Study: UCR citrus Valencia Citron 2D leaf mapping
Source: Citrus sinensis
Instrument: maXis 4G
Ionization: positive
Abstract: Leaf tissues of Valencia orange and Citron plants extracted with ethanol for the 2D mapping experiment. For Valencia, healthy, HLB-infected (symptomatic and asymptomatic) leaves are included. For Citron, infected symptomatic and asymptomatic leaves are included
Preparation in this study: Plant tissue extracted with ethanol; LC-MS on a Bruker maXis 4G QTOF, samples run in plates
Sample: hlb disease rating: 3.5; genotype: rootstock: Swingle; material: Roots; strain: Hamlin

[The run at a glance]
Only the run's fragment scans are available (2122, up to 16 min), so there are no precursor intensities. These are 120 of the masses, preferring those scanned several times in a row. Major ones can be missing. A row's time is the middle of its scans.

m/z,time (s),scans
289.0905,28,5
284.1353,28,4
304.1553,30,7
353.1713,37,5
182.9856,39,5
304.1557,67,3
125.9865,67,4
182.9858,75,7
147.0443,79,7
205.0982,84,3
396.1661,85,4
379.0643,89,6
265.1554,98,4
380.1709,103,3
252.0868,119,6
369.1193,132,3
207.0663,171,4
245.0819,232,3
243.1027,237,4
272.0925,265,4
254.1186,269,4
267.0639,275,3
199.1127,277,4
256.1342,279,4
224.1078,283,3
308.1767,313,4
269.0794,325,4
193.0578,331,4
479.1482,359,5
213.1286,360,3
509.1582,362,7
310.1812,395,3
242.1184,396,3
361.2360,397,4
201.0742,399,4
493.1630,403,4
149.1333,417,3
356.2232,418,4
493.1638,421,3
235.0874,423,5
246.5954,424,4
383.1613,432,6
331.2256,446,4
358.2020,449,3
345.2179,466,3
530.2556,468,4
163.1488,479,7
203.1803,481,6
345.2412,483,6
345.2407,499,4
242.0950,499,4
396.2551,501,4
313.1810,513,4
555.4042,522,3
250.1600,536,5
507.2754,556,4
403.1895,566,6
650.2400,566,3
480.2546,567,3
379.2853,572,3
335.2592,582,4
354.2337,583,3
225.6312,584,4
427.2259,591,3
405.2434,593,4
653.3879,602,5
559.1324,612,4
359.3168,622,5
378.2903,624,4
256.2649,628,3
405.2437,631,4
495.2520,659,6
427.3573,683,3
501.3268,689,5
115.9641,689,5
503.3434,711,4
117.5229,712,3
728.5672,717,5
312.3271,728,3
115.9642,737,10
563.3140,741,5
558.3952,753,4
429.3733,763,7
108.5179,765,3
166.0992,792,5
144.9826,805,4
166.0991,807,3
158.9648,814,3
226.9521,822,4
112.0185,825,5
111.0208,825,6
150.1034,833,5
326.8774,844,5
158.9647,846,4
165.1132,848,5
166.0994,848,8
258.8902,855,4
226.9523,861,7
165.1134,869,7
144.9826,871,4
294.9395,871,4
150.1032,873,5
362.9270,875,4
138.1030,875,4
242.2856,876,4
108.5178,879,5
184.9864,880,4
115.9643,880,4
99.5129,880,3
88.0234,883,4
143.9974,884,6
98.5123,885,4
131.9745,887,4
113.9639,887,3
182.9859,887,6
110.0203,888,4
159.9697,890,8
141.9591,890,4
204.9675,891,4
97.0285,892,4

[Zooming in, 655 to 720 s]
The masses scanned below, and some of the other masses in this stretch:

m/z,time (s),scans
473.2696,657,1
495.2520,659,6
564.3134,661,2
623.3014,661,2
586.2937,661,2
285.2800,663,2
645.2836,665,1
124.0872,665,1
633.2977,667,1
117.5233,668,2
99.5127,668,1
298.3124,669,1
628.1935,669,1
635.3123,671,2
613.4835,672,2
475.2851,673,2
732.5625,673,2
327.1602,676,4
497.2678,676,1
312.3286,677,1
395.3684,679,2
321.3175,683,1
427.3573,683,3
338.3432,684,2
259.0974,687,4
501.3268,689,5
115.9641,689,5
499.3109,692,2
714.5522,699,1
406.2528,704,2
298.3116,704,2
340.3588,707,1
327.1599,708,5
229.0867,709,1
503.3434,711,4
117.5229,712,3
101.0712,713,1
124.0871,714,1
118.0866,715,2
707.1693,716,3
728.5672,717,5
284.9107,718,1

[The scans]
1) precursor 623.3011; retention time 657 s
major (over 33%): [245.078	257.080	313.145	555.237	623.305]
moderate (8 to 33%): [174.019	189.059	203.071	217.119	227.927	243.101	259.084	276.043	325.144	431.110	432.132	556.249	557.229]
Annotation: C39H43O7+; most likely C39H42O7 as [M+H]+. No structure assigned. A better scan would help confirm this.
Peaks:
623.305 C39H43O7+ (precursor)
557.229 C37H33O5+
555.237 C34H35O7+ (C5H8 lost)
431.110 C25H19O7+ (C14H24 lost)
325.144 C20H21O4+
313.145 C19H21O4+
257.080 C15H13O4+
243.101 C15H15O3+
203.071 C12H11O3+

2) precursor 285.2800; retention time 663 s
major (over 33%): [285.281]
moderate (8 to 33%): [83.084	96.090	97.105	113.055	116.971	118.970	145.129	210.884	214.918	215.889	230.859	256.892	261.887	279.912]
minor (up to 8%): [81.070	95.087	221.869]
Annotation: Ion formula probably C18H37O2+. A better scan would help confirm this. Much of the strong signal is not assigned to this ion.

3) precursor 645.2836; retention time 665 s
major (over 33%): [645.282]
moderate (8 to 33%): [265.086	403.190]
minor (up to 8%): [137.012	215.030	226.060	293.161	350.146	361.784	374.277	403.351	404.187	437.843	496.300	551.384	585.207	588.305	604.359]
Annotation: Elutes with scan 1, and the two masses fit one molecule, C39H42O7, as [M+H]+ there and [M+Na]+ here. So this ion is probably C39H42NaO7+.
Peaks:
645.282 C39H42NaO7+ (precursor)
293.161 C13H25O7+
265.086 C17H13O3+
215.030 C10H8NaO4+

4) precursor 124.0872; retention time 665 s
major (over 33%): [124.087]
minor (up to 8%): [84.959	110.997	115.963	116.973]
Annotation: Ion formula probably C6H10N3+.

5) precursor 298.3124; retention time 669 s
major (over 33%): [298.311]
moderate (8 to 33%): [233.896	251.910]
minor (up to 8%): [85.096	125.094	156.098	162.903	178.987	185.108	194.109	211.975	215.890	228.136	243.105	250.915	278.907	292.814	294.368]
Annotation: Ion formula probably C19H40NO+. A better scan would help confirm this.

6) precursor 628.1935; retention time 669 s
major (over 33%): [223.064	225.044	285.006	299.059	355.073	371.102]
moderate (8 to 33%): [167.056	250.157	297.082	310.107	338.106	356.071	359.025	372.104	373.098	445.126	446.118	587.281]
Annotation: Reads as siloxane background ion. A better scan would help confirm this.

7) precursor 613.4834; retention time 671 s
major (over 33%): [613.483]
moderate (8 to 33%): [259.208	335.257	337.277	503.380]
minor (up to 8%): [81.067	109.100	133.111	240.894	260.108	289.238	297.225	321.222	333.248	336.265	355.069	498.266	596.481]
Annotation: The ion is C39H65O5+. A better scan would help confirm this.

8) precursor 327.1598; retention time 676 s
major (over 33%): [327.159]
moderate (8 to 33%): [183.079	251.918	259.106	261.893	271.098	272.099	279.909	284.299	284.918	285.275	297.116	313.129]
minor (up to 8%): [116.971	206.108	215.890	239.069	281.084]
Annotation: The ion is C20H23O4+. A better scan would help confirm this.

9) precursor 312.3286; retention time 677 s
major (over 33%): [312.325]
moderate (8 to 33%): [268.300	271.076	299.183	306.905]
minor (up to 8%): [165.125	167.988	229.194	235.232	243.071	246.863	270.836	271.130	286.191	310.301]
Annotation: Ion formula probably C20H42NO+. A better scan would help confirm this.

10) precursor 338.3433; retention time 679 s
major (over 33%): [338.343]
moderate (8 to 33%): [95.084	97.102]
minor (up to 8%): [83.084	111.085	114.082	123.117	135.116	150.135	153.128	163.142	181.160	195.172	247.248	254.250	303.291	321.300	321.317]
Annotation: A weak lead: FA 22:1 amide, C22H43NO, [M+H]+.

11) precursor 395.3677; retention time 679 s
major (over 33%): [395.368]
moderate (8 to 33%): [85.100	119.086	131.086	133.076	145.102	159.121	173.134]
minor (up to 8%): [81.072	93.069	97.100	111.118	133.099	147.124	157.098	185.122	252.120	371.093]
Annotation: Ion formula probably C29H47+. A better scan would help confirm this.

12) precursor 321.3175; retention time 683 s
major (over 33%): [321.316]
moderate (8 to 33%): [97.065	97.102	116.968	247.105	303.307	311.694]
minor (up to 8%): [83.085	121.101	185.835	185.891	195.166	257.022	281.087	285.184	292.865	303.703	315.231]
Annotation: Appears at about the same time as scan 10, and together they fit one molecule, C22H43NO, as [M+H]+ there and [M+H-NH3]+ here. So this ion is probably C22H41O+.

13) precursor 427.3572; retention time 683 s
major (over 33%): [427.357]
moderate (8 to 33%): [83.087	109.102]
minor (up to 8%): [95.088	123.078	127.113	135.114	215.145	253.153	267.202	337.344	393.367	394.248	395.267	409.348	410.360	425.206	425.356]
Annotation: Ion formula probably C29H47O2+.

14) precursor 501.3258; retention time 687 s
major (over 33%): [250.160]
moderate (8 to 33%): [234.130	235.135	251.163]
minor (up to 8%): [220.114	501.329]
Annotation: Ion formula probably C36H41N2+. A better scan would help confirm this.
Peaks:
501.329 C36H41N2+ (precursor)
250.160 C18H20N+

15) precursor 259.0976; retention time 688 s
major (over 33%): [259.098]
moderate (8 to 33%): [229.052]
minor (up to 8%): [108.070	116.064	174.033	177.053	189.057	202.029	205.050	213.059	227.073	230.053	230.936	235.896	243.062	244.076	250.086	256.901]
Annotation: Ion formula probably C15H15O4+.

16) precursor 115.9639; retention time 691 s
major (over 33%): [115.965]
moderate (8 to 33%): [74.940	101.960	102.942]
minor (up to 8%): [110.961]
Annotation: Reads as inorganic or metal-containing ion.

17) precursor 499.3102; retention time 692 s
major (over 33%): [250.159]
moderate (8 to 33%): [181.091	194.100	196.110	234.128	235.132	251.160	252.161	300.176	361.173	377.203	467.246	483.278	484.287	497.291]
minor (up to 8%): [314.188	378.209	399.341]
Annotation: Ion formula probably C36H39N2+.
Peaks:
483.278 C35H35N2+ (CH4 lost)
377.203 C27H25N2+ (C9H14 lost)
314.188 C23H24N+ (C13H15N lost)
300.176 C22H22N+ (C14H17N lost)
250.159 C18H20N+
234.128 C17H16N+
196.110 C14H14N+

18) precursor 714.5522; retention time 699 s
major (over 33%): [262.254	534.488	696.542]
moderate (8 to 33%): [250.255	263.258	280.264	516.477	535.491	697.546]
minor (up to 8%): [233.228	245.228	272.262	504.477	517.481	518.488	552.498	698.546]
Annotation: A weak lead: HexCer 34:2;O3, C40H75NO9, [M+H]+.
Peaks:
696.542 C40H74NO8+ (H2O lost)
552.498 C34H66NO4+ (C6H10O5 lost)
534.488 C34H64NO3+ (C6H12O6 lost)
516.477 C34H62NO2+ (C6H14O7 lost)
504.477 C33H62NO2+
280.264 C18H34NO+
262.254 C18H32N+
250.255 C17H32N+
245.228 C18H29+

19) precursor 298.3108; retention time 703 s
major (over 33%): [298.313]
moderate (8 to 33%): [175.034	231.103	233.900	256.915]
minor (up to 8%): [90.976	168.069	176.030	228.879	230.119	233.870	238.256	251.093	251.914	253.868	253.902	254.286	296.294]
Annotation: Ion formula probably C19H40NO+.

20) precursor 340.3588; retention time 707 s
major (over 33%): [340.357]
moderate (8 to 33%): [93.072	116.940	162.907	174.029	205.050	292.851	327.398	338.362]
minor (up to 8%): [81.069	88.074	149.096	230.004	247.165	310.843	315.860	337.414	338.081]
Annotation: Ion formula probably C22H46NO+. A better scan would help confirm this.

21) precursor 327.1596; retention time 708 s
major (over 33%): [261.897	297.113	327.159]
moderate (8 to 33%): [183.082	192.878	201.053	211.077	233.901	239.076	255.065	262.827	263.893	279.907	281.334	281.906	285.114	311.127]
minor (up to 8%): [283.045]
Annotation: Ion formula probably C20H23O4+. A better scan would help confirm this.

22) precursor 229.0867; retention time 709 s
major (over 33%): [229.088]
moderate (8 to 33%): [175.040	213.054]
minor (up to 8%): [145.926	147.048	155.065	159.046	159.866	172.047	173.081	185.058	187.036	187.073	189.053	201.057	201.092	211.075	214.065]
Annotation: The ion is C14H13O3+.

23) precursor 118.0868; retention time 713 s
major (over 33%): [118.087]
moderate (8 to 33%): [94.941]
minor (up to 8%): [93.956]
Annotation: Ion formula probably C5H12NO2+.

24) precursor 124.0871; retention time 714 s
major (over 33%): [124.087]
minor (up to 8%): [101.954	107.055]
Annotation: Ion formula probably C6H10N3+.

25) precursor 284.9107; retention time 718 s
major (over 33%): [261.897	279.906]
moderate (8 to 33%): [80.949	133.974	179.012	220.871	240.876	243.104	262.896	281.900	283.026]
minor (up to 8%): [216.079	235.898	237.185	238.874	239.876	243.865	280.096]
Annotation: Reads as inorganic or metal-containing ion. A better scan would help confirm this.

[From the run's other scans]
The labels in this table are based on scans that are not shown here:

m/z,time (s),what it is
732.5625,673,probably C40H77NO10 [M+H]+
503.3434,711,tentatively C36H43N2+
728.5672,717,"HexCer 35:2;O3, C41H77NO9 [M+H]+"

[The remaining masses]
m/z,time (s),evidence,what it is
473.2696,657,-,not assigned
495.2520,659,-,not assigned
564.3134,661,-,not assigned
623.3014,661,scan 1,probably C39H42O7 [M+H]+
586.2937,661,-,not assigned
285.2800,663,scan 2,tentatively C18H37O2+ (the spectrum may be mixed)
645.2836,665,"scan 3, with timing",probably [M+Na]+ of the molecule that gives 623.3014 (C39H42O7)
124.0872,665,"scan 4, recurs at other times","tentatively C6H10N3+ (perhaps background, or a peak's tail)"
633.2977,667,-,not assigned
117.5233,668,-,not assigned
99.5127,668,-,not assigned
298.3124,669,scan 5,tentatively C19H40NO+
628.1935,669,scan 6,probably a siloxane background ion
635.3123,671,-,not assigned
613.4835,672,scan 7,probably C39H65O5+
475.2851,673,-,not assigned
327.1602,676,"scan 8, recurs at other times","probably C20H23O4+ (perhaps background, or a peak's tail)"
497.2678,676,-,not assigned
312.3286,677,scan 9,tentatively C20H42NO+
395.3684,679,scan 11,tentatively C29H47+
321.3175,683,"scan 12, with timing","probably [M+H-NH3]+ of the molecule that gives 338.3432 (tentatively FA 22:1 amide), usually a lab contaminant"
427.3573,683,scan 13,tentatively C29H47O2+
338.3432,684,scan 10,"tentatively FA 22:1 amide, C22H43NO [M+H]+, usually a lab contaminant"
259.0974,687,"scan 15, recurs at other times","tentatively C15H15O4+ (perhaps background, or a peak's tail)"
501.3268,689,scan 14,tentatively C36H41N2+
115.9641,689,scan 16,probably an inorganic or metal-containing ion
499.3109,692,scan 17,tentatively C36H39N2+
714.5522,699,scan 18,"tentatively HexCer 34:2;O3, C40H75NO9 [M+H]+"
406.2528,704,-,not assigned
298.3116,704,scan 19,tentatively C19H40NO+
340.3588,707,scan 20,tentatively C22H46NO+
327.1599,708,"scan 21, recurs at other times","tentatively C20H23O4+ (perhaps background, or a peak's tail)"
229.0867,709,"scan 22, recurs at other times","probably C14H13O3+ (perhaps background, or a peak's tail)"
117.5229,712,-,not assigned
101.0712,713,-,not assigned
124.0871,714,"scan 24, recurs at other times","tentatively C6H10N3+ (perhaps background, or a peak's tail)"
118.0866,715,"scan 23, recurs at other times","tentatively C5H12NO2+ (perhaps background, or a peak's tail)"
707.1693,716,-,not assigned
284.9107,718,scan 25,probably an inorganic or metal-containing ion

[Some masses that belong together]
- At 661 s, 2 masses probably come from one molecule, C39H42O7: 623.3014 [M+H]+ and 645.2836 [M+Na]+.
- At 684 s, 2 masses probably come from one molecule, tentatively FA 22:1 amide (C22H43NO), usually a lab contaminant: 338.3432 [M+H]+ and 321.3175 [M+H-NH3]+.